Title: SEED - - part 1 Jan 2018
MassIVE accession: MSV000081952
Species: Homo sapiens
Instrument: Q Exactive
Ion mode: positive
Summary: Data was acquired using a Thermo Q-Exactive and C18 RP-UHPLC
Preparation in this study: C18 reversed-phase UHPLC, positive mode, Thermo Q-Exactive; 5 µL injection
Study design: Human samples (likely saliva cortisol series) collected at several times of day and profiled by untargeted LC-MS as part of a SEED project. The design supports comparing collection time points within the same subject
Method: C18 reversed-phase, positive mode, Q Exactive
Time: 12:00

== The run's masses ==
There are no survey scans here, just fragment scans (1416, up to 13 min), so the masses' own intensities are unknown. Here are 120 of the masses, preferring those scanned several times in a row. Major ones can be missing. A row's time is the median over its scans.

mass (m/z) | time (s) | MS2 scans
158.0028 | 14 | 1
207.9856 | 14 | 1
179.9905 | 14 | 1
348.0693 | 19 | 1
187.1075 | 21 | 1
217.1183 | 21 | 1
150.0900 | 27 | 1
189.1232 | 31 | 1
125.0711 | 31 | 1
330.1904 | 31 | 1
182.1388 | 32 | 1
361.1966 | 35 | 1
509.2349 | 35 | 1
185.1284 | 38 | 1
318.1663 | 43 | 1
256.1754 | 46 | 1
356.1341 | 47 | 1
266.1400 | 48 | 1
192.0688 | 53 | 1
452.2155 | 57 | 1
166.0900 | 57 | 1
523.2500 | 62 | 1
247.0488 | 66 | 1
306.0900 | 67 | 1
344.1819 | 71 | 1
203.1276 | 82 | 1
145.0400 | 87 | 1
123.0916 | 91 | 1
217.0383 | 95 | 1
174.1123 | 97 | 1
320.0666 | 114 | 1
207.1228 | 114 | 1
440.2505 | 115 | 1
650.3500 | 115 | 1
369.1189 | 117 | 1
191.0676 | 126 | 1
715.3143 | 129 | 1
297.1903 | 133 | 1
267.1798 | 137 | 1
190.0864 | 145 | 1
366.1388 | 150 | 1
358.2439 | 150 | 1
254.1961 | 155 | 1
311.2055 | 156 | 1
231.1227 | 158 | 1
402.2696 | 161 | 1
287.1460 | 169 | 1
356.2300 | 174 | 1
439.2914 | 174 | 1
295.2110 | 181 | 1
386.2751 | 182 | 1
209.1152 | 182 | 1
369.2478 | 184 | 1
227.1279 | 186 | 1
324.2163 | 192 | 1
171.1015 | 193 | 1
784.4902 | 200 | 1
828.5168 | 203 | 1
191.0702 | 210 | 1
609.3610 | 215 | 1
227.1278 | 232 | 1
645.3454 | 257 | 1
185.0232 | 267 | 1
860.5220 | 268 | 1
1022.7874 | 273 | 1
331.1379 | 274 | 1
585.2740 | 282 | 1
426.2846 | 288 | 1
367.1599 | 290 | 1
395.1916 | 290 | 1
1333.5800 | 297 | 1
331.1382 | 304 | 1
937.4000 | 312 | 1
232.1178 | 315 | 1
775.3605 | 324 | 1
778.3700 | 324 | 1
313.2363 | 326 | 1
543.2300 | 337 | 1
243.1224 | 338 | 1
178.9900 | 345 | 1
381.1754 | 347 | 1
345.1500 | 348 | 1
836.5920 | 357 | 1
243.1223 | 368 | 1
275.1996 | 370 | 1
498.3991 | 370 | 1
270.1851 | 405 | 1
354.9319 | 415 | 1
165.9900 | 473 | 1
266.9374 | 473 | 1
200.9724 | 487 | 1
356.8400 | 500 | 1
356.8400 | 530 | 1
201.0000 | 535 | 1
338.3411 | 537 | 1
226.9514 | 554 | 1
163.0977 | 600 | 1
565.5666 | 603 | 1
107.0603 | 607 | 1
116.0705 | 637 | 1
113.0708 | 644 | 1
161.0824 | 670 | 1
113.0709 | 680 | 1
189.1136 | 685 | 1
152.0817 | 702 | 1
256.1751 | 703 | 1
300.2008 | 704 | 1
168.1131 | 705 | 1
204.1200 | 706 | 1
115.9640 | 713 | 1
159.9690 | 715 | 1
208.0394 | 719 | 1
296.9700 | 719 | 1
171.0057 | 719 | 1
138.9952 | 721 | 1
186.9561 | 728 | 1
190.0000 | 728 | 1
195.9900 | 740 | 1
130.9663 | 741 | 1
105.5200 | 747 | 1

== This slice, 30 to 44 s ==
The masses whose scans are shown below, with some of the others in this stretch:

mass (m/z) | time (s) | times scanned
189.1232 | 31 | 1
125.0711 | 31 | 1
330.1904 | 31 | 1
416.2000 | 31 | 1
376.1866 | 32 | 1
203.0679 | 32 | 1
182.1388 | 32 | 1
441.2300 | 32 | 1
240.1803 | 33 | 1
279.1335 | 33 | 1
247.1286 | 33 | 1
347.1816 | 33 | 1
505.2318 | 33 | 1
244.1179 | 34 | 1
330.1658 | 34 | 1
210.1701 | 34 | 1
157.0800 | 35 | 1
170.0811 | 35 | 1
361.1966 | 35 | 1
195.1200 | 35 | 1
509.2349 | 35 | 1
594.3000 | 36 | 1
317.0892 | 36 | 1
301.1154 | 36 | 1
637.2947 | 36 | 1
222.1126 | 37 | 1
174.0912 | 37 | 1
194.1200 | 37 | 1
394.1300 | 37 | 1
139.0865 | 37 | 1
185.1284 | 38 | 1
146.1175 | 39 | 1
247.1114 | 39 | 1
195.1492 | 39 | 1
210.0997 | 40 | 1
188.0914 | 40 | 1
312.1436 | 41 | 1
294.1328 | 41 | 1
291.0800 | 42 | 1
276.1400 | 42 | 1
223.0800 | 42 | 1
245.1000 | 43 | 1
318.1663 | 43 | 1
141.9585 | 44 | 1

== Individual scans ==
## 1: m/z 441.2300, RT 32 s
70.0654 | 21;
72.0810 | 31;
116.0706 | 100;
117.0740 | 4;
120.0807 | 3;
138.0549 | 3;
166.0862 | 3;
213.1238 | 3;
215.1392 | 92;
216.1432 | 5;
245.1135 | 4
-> Fragments with one fitting formula: 116.0706 C5H10NO2+, 72.0810 C4H10N+, 70.0654 C4H8N+.

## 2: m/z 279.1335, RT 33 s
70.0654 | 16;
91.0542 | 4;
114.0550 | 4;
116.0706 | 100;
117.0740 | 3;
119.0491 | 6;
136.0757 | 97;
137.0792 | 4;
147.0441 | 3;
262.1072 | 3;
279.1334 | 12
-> C14H18N2O4, seen as [M+H]+. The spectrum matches tyrosyl-proline, NC(Cc1ccc(O)cc1)C(=O)N1CCCC1C(=O)O (MSI level 2).
Peaks:
- m/z 279.1334 C14H19N2O4+ precursor
- m/z 262.1072 C14H16NO4+ (NH3 lost)
- m/z 147.0441 C9H7O2+ (C5H12N2O2 lost)
- m/z 136.0757 C8H10NO+ tyrosine immonium
- m/z 119.0491 C8H7O+ (C6H12N2O3 lost)
- m/z 116.0706 C5H10NO2+ from *N1CCCC1C(=O)O
- m/z 114.0550 C5H8NO2+ from *N1CCCC1C(=O)O
- m/z 91.0542 C7H7+ benzyl/tropylium
- m/z 70.0654 C4H8N+ pyrrolinium (proline/pyrrolidine immonium)

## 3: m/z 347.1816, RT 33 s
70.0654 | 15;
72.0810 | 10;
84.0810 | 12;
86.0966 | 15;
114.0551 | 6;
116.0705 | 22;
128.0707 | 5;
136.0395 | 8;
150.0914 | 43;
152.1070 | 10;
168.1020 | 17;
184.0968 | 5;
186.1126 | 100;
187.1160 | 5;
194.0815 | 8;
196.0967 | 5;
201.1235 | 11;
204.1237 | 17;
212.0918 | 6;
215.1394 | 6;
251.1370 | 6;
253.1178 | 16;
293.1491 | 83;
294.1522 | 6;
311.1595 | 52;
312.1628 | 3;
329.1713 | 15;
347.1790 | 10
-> C15H27N2O7+; most likely C15H26N2O7 as [M+H]+. No structure assigned. Confidence 0.75.
Peaks:
- m/z 347.1790 C15H27N2O7+ precursor
- m/z 329.1713 C15H25N2O6+ (H2O lost)
- m/z 311.1595 C15H23N2O5+ (2 H2O lost)
- m/z 293.1491 C15H21N2O4+ (3 H2O lost)
- m/z 253.1178 C12H17N2O4+
- m/z 215.1394 C10H19N2O3+ (C5H8O4 lost)
- m/z 212.0918 C10H14NO4+ (C5H13NO3 lost)
- m/z 204.1237 C9H18NO4+ (C6H9NO3 lost)
- m/z 201.1235 C9H17N2O3+ (C6H10O4 lost)
- m/z 196.0967 C10H14NO3+ (C5H13NO4 lost)
- m/z 186.1126 C9H16NO3+ (C6H11NO4 lost)
- m/z 184.0968 C9H14NO3+ (C6H13NO4 lost)
- m/z 168.1020 C9H14NO2+ (C6H13NO5 lost)
- m/z 152.1070 C9H14NO+ (C6H13NO6 lost)
- m/z 150.0914 C9H12NO+ (C6H15NO6 lost)
- m/z 136.0395 C7H6NO2+
- m/z 128.0707 C6H10NO2+
- m/z 116.0705 C5H10NO2+
- m/z 114.0551 C5H8NO2+
- m/z 86.0966 C5H12N+
- m/z 84.0810 C5H10N+
- m/z 72.0810 C4H10N+
- m/z 70.0654 C4H8N+

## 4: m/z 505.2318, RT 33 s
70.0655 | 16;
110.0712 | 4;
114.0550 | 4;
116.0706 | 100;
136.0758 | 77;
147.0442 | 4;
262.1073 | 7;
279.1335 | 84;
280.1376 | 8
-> C24H33N4O8+; most likely C24H32N4O8 as [M+H]+. No structure assigned. Confidence 0.88.
Peaks:
- m/z 279.1335 C14H19N2O4+
- m/z 262.1073 C14H16NO4+
- m/z 147.0442 C9H7O2+
- m/z 136.0758 C8H10NO+
- m/z 116.0706 C5H10NO2+
- m/z 114.0550 C5H8NO2+
- m/z 110.0712 C5H8N3+
- m/z 70.0655 C4H8N+

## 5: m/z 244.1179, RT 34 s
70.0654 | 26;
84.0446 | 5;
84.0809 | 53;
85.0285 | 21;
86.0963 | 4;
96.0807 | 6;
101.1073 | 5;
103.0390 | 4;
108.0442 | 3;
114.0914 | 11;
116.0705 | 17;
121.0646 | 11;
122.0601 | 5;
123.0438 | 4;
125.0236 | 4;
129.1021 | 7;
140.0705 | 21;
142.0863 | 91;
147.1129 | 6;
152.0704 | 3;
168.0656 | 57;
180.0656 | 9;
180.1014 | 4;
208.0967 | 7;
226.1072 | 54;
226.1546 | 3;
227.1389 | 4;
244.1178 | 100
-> Ion formula C11H18NO5+; adduct and structure open. Confidence 0.99.
Peaks:
- m/z 244.1178 C11H18NO5+ precursor
- m/z 226.1072 C11H16NO4+ (H2O lost)
- m/z 208.0967 C11H14NO3+ (2 H2O lost)
- m/z 180.1014 C10H14NO2+ (CH2O2 + H2O lost)
- m/z 180.0656 C9H10NO3+
- m/z 168.0656 C8H10NO3+ (C3H8O2 lost)
- m/z 142.0863 C7H12NO2+ (C4H6O3 lost)
- m/z 140.0705 C7H10NO2+ (C4H8O3 lost)
- m/z 125.0236 C6H5O3+ (C5H13NO2 lost)
- m/z 123.0438 C7H7O2+ (C4H11NO3 lost)
- m/z 122.0601 C7H8NO+ (C4H10O4 lost)
- m/z 121.0646 C8H9O+ (C3H9NO4 lost)
- m/z 116.0705 C5H10NO2+ (C6H8O3 lost)
- m/z 114.0914 C6H12NO+ (C5H6O4 lost)
- m/z 103.0390 C4H7O3+ (C7H11NO2 lost)
- m/z 96.0807 C6H10N+ (C5H8O5 lost)
- m/z 86.0963 C5H12N+ (C6H6O5 lost)
- m/z 85.0285 C4H5O2+ (C7H13NO3 lost)
- m/z 84.0809 C5H10N+ (C6H8O5 lost)
- m/z 84.0446 C4H6NO+ (C7H12O4 lost)
- m/z 70.0654 C4H8N+ (C7H10O5 lost)

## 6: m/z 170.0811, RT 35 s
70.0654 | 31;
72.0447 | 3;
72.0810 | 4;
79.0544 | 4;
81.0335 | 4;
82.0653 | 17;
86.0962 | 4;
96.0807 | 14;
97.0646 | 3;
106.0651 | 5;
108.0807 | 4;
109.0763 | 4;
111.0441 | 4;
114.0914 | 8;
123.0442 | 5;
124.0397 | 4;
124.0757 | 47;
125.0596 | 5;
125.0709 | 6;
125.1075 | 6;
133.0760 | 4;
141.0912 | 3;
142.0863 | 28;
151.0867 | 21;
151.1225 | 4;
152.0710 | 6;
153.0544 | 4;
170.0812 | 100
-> Ion formula C8H12NO3+; adduct and structure open. Confidence 0.98.
Peaks:
- m/z 170.0812 C8H12NO3+ precursor
- m/z 153.0544 C8H9O3+ (NH3 lost)
- m/z 152.0710 C8H10NO2+ (H2O lost)
- m/z 142.0863 C7H12NO2+ (CO lost)
- m/z 125.0596 C7H9O2+ (CH3NO lost)
- m/z 124.0757 C7H10NO+ (CH2O2 lost)
- m/z 124.0397 C6H6NO2+ (C2H6O lost)
- m/z 123.0442 C7H7O2+ (CH5NO lost)
- m/z 114.0914 C6H12NO+ (C2O2 lost)
- m/z 111.0441 C6H7O2+ (C2H5NO lost)
- m/z 108.0807 C7H10N+ (CH2O3 lost)
- m/z 106.0651 C7H8N+ (CH2O2 + H2O lost)
- m/z 97.0646 C6H9O+ (C2H3NO2 lost)
- m/z 96.0807 C6H10N+ (C2H2O3 lost)
- m/z 86.0962 C5H12N+ (C3O3 lost)
- m/z 82.0653 C5H8N+ (C3H4O3 lost)
- m/z 81.0335 C5H5O+ (C3H7NO2 lost)
- m/z 79.0544 C6H7+ (C2H5NO3 lost)
- m/z 72.0810 C4H10N+ (C4H2O3 lost)
- m/z 72.0447 C3H6NO+ (C5H6O2 lost)
- m/z 70.0654 C4H8N+ (C4H4O3 lost)

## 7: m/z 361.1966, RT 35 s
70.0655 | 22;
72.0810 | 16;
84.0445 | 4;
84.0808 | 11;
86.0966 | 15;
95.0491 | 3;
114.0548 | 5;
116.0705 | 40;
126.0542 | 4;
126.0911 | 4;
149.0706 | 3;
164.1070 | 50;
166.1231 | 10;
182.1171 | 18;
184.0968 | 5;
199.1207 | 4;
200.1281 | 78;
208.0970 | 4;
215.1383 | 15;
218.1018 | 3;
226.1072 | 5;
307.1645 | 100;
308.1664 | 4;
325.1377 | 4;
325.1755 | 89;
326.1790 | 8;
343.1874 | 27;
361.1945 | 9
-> Best ion formula, uncertain: C16H29N2O7+. Confidence 0.56.
Peaks:
- m/z 361.1945 C16H29N2O7+ precursor
- m/z 343.1874 C16H27N2O6+ (H2O lost)
- m/z 325.1755 C16H25N2O5+ (2 H2O lost)
- m/z 307.1645 C16H23N2O4+ (3 H2O lost)
- m/z 226.1072 C11H16NO4+ (C5H13NO3 lost)
- m/z 215.1383 C10H19N2O3+ (C6H10O4 lost)
- m/z 200.1281 C10H18NO3+ (C6H11NO4 lost)
- m/z 184.0968 C9H14NO3+ (C7H15NO4 lost)
- m/z 182.1171 C10H16NO2+ (C6H13NO5 lost)
- m/z 166.1231 C10H16NO+ (C6H13NO6 lost)
- m/z 164.1070 C10H14NO+ (C6H15NO6 lost)
- m/z 126.0911 C7H12NO+
- m/z 116.0705 C5H10NO2+
- m/z 114.0548 C5H8NO2+
- m/z 86.0966 C5H12N+
- m/z 84.0808 C5H10N+
- m/z 72.0810 C4H10N+
- m/z 70.0655 C4H8N+

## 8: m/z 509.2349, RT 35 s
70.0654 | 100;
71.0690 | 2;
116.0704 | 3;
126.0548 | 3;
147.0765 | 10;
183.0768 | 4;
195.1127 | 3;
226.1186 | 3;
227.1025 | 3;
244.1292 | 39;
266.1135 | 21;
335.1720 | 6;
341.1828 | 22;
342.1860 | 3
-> Fragments with one fitting formula: 147.0765 C5H11N2O3+, 70.0654 C4H8N+.

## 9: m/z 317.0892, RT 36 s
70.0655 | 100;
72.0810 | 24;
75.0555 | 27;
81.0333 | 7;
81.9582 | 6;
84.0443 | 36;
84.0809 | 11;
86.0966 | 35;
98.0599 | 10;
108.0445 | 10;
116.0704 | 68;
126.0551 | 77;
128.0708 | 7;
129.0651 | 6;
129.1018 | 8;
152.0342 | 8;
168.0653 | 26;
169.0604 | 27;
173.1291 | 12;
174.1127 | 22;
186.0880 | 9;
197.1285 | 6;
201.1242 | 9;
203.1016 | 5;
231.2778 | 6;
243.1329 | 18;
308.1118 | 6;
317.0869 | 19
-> Comes out with scan 2, and the two masses fit one molecule, C14H18N2O4, as [M+H]+ there and [M+K]+ here. [M+K]+ of C14H18N2O4; a weak lead is tyrosyl-proline, NC(Cc1ccc(O)cc1)C(=O)N1CCCC1C(=O)O or something close to it. This ion alone may not settle the call. Confidence 0.69.
Peaks:
- m/z 317.0869 C14H18KN2O4+ precursor
- m/z 197.1285 C10H17N2O2+ (C4HKO2 lost)
- m/z 174.1127 C8H16NO3+ (C6H2KNO lost)
- m/z 169.0604 C7H9N2O3+ (C7H9KO lost)
- m/z 168.0653 C8H10NO3+ (C6H8KNO lost)
- m/z 152.0342 C7H6NO3+ (C7H12KNO lost)
- m/z 129.1018 C6H13N2O+ (C8H5KO3 lost)
- m/z 129.0651 C5H9N2O2+ (C9H9KO2 lost)
- m/z 128.0708 C6H10NO2+ (C8H8KNO2 lost)
- m/z 126.0551 C6H8NO2+ (C8H10KNO2 lost)
- m/z 116.0704 C5H10NO2+
- m/z 108.0445 C6H6NO+
- m/z 98.0599 C5H8NO+
- m/z 86.0966 C5H12N+
- m/z 84.0809 C5H10N+
- m/z 84.0443 C4H6NO+
- m/z 81.0333 C5H5O+
- m/z 75.0555 C2H7N2O+
- m/z 72.0810 C4H10N+
- m/z 70.0655 C4H8N+

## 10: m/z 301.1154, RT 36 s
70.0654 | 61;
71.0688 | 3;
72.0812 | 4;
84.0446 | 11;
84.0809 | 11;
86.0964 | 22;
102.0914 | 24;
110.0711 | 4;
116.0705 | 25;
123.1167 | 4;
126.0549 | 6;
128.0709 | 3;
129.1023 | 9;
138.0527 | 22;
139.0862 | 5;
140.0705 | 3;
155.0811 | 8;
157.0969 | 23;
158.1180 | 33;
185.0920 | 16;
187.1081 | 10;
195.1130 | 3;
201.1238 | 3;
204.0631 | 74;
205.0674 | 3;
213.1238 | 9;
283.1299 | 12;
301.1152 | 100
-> Appears at about the same time as scan 2, and together they fit one molecule, C14H18N2O4, as [M+H]+ there and [M+Na]+ here. That would make the ion C14H18N2NaO4+.
Peaks:
- m/z 301.1152 C14H18N2NaO4+ precursor
- m/z 213.1238 C10H17N2O3+ (C4HNaO lost)
- m/z 204.0631 C9H11NNaO3+ (C5H7NO lost)
- m/z 195.1130 C10H15N2O2+ (C4H3NaO2 lost)
- m/z 187.1081 C8H15N2O3+ (C6H3NaO lost)
- m/z 185.0920 C8H13N2O3+ (C6H5NaO lost)
- m/z 158.1180 C8H16NO2+ (C6H2NNaO2 lost)
- m/z 157.0969 C7H13N2O2+ (C7H5NaO2 lost)
- m/z 155.0811 C7H11N2O2+ (C7H7NaO2 lost)
- m/z 140.0705 C7H10NO2+ (C7H8NNaO2 lost)
- m/z 139.0862 C7H11N2O+ (C7H7NaO3 lost)
- m/z 138.0527 C5H9NNaO2+ (C9H9NO2 lost)
- m/z 129.1023 C6H13N2O+ (C8H5NaO3 lost)
- m/z 128.0709 C6H10NO2+ (C8H8NNaO2 lost)
- m/z 126.0549 C6H8NO2+ (C8H10NNaO2 lost)
- m/z 123.1167 C9H15+ (C5H3N2NaO4 lost)
- m/z 116.0705 C5H10NO2+ (C9H8NNaO2 lost)
- m/z 102.0914 C5H12NO+ (C9H6NNaO3 lost)
- m/z 86.0964 C5H12N+
- m/z 84.0809 C5H10N+
- m/z 84.0446 C4H6NO+
- m/z 72.0812 C4H10N+
- m/z 70.0654 C4H8N+
Possible structures for C14H18N2O4 [M+Na]+ (probability):
- 35% prolyltyrosine, O=C(O)C(Cc1ccc(O)cc1)NC(=O)C1CCCN1
- 3% tyrosyl-proline, NC(Cc1ccc(O)cc1)C(=O)N1CCCC1C(=O)O
- 62% none of these

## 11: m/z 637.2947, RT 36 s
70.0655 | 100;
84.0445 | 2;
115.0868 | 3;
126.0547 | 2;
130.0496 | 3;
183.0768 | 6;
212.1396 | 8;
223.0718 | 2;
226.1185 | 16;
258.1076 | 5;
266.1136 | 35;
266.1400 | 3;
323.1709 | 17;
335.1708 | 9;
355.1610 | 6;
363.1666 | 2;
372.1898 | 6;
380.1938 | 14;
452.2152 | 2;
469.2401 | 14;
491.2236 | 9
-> C27H41N8O10+; most likely C27H40N8O10 as [M+H]+. No structure assigned. Confidence 0.99. Likely class: Polypeptides.
Peaks:
- m/z 491.2236 C22H31N6O7+ (C5H10N2O3 lost)
- m/z 469.2401 C20H33N6O7+ (C7H8N2O3 lost)
- m/z 380.1938 C17H26N5O5+
- m/z 266.1136 C12H16N3O4+
- m/z 258.1076 C10H16N3O5+
- m/z 226.1185 C10H16N3O3+
- m/z 212.1396 C10H18N3O2+
- m/z 183.0768 C8H11N2O3+
- m/z 70.0655 C4H8N+
Possible structures for C27H40N8O10 [M+H]+ (probability):
- 16% NC(=O)CCC(NC(=O)C(CCC(N)=O)NC(=O)C1CCCN1C(=O)C1CCCN1C(=O)CNC(=O)C1CCC(=O)N1)C(=O)O (in silico)
- 84% none of these

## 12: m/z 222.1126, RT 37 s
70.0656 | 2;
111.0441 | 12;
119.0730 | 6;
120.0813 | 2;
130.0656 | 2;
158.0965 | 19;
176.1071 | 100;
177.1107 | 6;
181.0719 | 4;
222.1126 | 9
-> Tentatively 2-(2-oxopropylamino)-3-phenylpropanoic acid, CC(=O)CNC(Cc1ccccc1)C(=O)O (C12H15NO3, [M+H]+). Confidence 0.54.
Peaks:
- m/z 222.1126 C12H16NO3+ precursor
- m/z 176.1071 C11H14NO+ (CH2O2 lost)
- m/z 158.0965 C11H12N+ (CH2O2 + H2O lost)
- m/z 111.0441 C6H7O2+ (C6H9NO lost)
Possible structures for C12H15NO3 [M+H]+ (probability):
- 54% 2-(2-oxopropylamino)-3-phenylpropanoic acid, CC(=O)CNC(Cc1ccccc1)C(=O)O
- 46% none of these

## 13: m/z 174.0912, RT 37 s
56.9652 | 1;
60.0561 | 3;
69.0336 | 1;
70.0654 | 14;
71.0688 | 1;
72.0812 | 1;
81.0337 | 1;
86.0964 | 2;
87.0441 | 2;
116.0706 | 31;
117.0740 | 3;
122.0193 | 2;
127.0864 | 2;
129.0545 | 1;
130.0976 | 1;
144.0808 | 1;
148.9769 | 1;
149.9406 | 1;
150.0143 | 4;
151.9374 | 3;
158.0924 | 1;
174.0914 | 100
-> Best ion formula, uncertain: C11H12NO+. The call may need more than this one scan.

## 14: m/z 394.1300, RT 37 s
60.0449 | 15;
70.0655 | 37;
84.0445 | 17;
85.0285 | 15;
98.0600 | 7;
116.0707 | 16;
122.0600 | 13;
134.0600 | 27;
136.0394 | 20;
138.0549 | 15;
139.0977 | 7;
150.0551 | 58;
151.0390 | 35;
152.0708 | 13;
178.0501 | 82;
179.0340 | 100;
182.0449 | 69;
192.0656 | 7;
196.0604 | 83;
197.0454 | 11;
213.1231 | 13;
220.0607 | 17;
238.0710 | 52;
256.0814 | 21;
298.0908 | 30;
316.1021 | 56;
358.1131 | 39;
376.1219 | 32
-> Fragments with one fitting formula: 152.0708 C8H10NO2+, 139.0977 C6H11N4+, 138.0549 C7H8NO2+, 122.0600 C7H8NO+, 116.0707 C5H10NO2+, 98.0600 C5H8NO+, 85.0285 C4H5O2+, 84.0445 C4H6NO+, 70.0655 C4H8N+, 60.0449 C2H6NO+. Candidate ion formulas, none certain: C13H25NNaO11+, score 0.33.

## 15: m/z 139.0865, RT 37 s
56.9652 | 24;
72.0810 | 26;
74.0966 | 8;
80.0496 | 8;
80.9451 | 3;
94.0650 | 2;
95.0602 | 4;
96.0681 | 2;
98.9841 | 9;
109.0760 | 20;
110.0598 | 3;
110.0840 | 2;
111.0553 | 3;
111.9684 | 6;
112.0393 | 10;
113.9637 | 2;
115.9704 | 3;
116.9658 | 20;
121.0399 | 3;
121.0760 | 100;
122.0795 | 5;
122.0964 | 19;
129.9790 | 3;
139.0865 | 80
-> C7H11N2O+; most likely C7H10N2O as [M+H]+. No structure assigned. Confidence 0.93.
Peaks:
- m/z 139.0865 C7H11N2O+ precursor
- m/z 121.0760 C7H9N2+ (H2O lost)
- m/z 109.0760 C6H9N2+ (CH2O lost)
- m/z 95.0602 C5H7N2+ (C2H4O lost)
- m/z 80.0496 C5H6N+ (C2H5NO lost)
- m/z 72.0810 C4H10N+ (C3HNO lost)

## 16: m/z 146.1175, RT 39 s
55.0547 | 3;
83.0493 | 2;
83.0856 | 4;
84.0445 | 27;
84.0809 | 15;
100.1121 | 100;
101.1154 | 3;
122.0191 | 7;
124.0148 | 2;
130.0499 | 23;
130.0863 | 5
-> Level 3: related to the [M+H]+ ion of a known compound, CC(O)CNC(C)C(=O)O, with +CH2 -O (-1.9793 Da). Likely C7H15NO2, observed as [M+H]+. The scaffold is a hypothesis.
Peaks:
- m/z 130.0863 C6H12NO2+ (CH4 lost)
- m/z 100.1121 C6H14N+ (CH2O2 lost)
- m/z 84.0809 C5H10N+ (C2H6O2 lost)
- m/z 84.0445 C4H6NO+

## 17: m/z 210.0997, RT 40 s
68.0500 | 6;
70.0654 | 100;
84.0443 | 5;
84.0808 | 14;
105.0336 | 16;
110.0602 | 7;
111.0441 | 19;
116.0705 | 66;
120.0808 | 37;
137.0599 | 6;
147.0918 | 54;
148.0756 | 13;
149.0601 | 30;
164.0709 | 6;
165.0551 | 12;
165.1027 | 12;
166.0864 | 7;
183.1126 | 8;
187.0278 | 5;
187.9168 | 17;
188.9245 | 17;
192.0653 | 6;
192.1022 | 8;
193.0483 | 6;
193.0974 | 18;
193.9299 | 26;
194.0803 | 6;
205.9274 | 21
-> Fragments with one fitting formula: 165.1027 C9H13N2O+, 147.0918 C9H11N2+, 120.0808 C8H10N+, 116.0705 C5H10NO2+, 84.0808 C5H10N+, 70.0654 C4H8N+, 68.0500 C4H6N+.

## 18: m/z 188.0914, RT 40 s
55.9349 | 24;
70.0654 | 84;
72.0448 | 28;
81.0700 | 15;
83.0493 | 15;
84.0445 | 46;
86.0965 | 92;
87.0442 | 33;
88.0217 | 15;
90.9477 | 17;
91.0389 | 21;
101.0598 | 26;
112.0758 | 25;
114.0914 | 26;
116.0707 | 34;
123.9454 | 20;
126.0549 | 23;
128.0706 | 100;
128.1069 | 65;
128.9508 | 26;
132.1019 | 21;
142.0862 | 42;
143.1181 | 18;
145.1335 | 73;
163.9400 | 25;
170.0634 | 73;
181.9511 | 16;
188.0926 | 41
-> C8H14NO4+; most likely C8H13NO4 as [M+H]+. No structure assigned. Confidence 0.92.
Peaks:
- m/z 188.0926 C8H14NO4+ precursor
- m/z 142.0862 C7H12NO2+ (CH2O2 lost)
- m/z 132.1019 C6H14NO2+ (C2O2 lost)
- m/z 128.0706 C6H10NO2+ (C2H4O2 lost)
- m/z 126.0549 C6H8NO2+ (C2H6O2 lost)
- m/z 116.0707 C5H10NO2+ (C3H4O2 lost)
- m/z 114.0914 C6H12NO+ (C2H2O3 lost)
- m/z 112.0758 C6H10NO+ (C2H4O3 lost)
- m/z 101.0598 C5H9O2+ (C3H5NO2 lost)
- m/z 91.0389 C3H7O3+ (C5H7NO lost)
- m/z 87.0442 C4H7O2+ (C4H7NO2 lost)
- m/z 86.0965 C5H12N+ (C3H2O4 lost)
- m/z 84.0445 C4H6NO+ (C4H8O3 lost)
- m/z 83.0493 C5H7O+ (C3H7NO3 lost)
- m/z 81.0700 C6H9+ (C2H5NO4 lost)
- m/z 72.0448 C3H6NO+ (C5H8O3 lost)
- m/z 70.0654 C4H8N+ (C4H6O4 lost)

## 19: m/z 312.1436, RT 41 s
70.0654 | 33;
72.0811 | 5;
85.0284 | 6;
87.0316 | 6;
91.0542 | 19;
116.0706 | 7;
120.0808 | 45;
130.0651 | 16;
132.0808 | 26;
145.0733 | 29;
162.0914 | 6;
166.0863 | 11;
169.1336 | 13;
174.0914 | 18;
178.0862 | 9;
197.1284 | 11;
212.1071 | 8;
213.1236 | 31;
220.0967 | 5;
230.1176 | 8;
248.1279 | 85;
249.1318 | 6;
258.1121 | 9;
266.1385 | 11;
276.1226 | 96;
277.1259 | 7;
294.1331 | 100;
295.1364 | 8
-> C15H22NO6+; most likely C15H21NO6 as [M+H]+. No structure assigned. Confidence 0.98.
Peaks:
- m/z 294.1331 C15H20NO5+ (H2O lost)
- m/z 276.1226 C15H18NO4+ (2 H2O lost)
- m/z 266.1385 C14H20NO4+ (CH2O2 lost)
- m/z 258.1121 C15H16NO3+ (3 H2O lost)
- m/z 248.1279 C14H18NO3+ (CH2O2 + H2O lost)
- m/z 230.1176 C14H16NO2+
- m/z 220.0967 C12H14NO3+ (C3H8O3 lost)
- m/z 212.1071 C14H14NO+
- m/z 178.0862 C10H12NO2+ (C5H10O4 lost)
- m/z 174.0914 C11H12NO+ (C4H10O5 lost)
- m/z 166.0863 C9H12NO2+ (C6H10O4 lost)
- m/z 162.0914 C10H12NO+ (C5H10O5 lost)
- m/z 132.0808 C9H10N+ (C6H12O6 lost)
- m/z 130.0651 C9H8N+ (C6H14O6 lost)
- m/z 120.0808 C8H10N+ (C7H12O6 lost)
- m/z 116.0706 C5H10NO2+ (C10H12O4 lost)
- m/z 91.0542 C7H7+
- m/z 85.0284 C4H5O2+
- m/z 72.0811 C4H10N+
- m/z 70.0654 C4H8N+
Possible structures for C15H21NO6 [M+H]+ (probability):
- 13% CC1OC(O)(CNC(Cc2ccccc2)C(=O)O)C(O)C1O (in silico)
- 87% none of these

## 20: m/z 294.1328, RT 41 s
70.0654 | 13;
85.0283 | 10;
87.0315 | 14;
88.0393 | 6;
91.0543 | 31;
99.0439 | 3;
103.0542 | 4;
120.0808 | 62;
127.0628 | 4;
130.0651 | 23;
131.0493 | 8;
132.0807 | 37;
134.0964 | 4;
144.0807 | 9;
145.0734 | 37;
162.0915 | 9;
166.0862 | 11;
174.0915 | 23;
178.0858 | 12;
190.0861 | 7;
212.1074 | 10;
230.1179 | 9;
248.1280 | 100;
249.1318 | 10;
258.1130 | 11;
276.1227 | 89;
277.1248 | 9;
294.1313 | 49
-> Elutes with scan 19, and together they fit one molecule, C15H21NO6, as [M+H]+ there and [M+H-H2O]+ here. That would make the ion C15H20NO5+.
Peaks:
- m/z 294.1313 C15H20NO5+ precursor
- m/z 276.1227 C15H18NO4+ (H2O lost)
- m/z 258.1130 C15H16NO3+ (2 H2O lost)
- m/z 248.1280 C14H18NO3+ (CH2O2 lost)
- m/z 230.1179 C14H16NO2+ (CH2O2 + H2O lost)
- m/z 212.1074 C14H14NO+
- m/z 190.0861 C11H12NO2+ (C4H8O3 lost)
- m/z 178.0858 C10H12NO2+ (C5H8O3 lost)
- m/z 174.0915 C11H12NO+ (C4H8O4 lost)
- m/z 166.0862 C9H12NO2+ (C6H8O3 lost)
- m/z 162.0915 C10H12NO+ (C5H8O4 lost)
- m/z 144.0807 C10H10N+ (C5H10O5 lost)
- m/z 132.0807 C9H10N+ (C6H10O5 lost)
- m/z 131.0493 C9H7O+ (C6H13NO4 lost)
- m/z 130.0651 C9H8N+ (C6H12O5 lost)
- m/z 120.0808 C8H10N+ (C7H10O5 lost)
- m/z 103.0542 C8H7+ (C7H13NO5 lost)
- m/z 91.0543 C7H7+
- m/z 88.0393 C3H6NO2+
- m/z 85.0283 C4H5O2+
- m/z 70.0654 C4H8N+

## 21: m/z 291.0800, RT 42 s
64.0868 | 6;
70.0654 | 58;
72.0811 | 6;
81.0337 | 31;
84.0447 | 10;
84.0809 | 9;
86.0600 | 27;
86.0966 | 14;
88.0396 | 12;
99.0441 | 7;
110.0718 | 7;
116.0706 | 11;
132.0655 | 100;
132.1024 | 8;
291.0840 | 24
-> Formula only (level 4): C14H14N2O3S, [M+H]+.
Peaks:
- m/z 132.0655 C5H10NO3+ (C9H5NS lost)
- m/z 116.0706 C5H10NO2+ (C9H5NOS lost)
- m/z 99.0441 C5H7O2+ (C9H8N2OS lost)
- m/z 88.0396 C3H6NO2+
- m/z 86.0600 C4H8NO+
- m/z 84.0809 C5H10N+
- m/z 84.0447 C4H6NO+
- m/z 81.0337 C5H5O+
- m/z 72.0811 C4H10N+
- m/z 70.0654 C4H8N+

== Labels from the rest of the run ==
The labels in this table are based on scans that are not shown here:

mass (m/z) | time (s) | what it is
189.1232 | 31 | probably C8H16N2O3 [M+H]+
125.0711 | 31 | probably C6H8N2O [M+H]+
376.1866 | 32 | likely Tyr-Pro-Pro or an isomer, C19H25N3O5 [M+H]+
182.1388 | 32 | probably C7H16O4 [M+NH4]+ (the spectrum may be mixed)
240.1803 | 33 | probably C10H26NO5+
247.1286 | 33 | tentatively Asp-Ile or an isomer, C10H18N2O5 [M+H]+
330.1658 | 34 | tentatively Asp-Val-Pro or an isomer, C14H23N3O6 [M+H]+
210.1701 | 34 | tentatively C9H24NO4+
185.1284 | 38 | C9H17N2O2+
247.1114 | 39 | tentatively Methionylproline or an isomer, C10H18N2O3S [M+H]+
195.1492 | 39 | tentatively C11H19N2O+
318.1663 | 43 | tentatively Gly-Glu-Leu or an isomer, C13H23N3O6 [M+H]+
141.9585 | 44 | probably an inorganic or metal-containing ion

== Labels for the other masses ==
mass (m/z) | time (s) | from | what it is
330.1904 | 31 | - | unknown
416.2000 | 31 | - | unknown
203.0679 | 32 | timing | probably [M+K]+ of the molecule that gives 182.1388 (C7H16O4)
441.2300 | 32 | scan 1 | unknown
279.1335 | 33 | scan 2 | putatively tyrosyl-proline, C14H18N2O4 [M+H]+
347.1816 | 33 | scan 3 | probably C15H26N2O7 [M+H]+
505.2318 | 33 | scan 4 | probably C24H32N4O8 [M+H]+
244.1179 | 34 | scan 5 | C11H18NO5+
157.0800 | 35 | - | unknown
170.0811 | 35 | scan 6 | C8H12NO3+
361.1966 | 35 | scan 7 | tentatively C16H29N2O7+
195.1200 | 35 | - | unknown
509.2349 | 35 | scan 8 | unknown
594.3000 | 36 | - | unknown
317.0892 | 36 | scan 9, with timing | probably [M+K]+ of the molecule that gives 279.1335 (putatively tyrosyl-proline)
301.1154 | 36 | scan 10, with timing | probably [M+Na]+ of the molecule that gives 279.1335 (putatively tyrosyl-proline)
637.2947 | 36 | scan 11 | probably C27H40N8O10 [M+H]+
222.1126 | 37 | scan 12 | tentatively 2-(2-oxopropylamino)-3-phenylpropanoic acid, C12H15NO3 [M+H]+
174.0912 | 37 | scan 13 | tentatively C11H12NO+
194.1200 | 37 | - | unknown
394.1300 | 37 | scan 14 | unknown
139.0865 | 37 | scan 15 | probably C7H10N2O [M+H]+
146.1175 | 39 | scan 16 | probably C7H15NO2 [M+H]+
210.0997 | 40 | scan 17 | unknown
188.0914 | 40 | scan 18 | probably C8H13NO4 [M+H]+
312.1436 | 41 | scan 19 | probably C15H21NO6 [M+H]+
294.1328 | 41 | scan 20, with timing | probably [M+H-H2O]+ of the molecule that gives 312.1436 (C15H21NO6)
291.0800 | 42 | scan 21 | probably C14H14N2O3S [M+H]+
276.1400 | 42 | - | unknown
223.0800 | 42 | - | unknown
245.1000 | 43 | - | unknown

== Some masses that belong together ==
- At 32 s, 2 masses probably come from one molecule, C7H16O4: 182.1388 [M+NH4]+ and 203.0679 [M+K]+.
- At 33 s, 3 masses probably come from one molecule, putatively tyrosyl-proline (C14H18N2O4): 279.1335 [M+H]+, 301.1154 [M+Na]+ and 317.0892 [M+K]+.
- At 41 s, 2 masses probably come from one molecule, C15H21NO6: 312.1436 [M+H]+ and 294.1328 [M+H-H2O]+.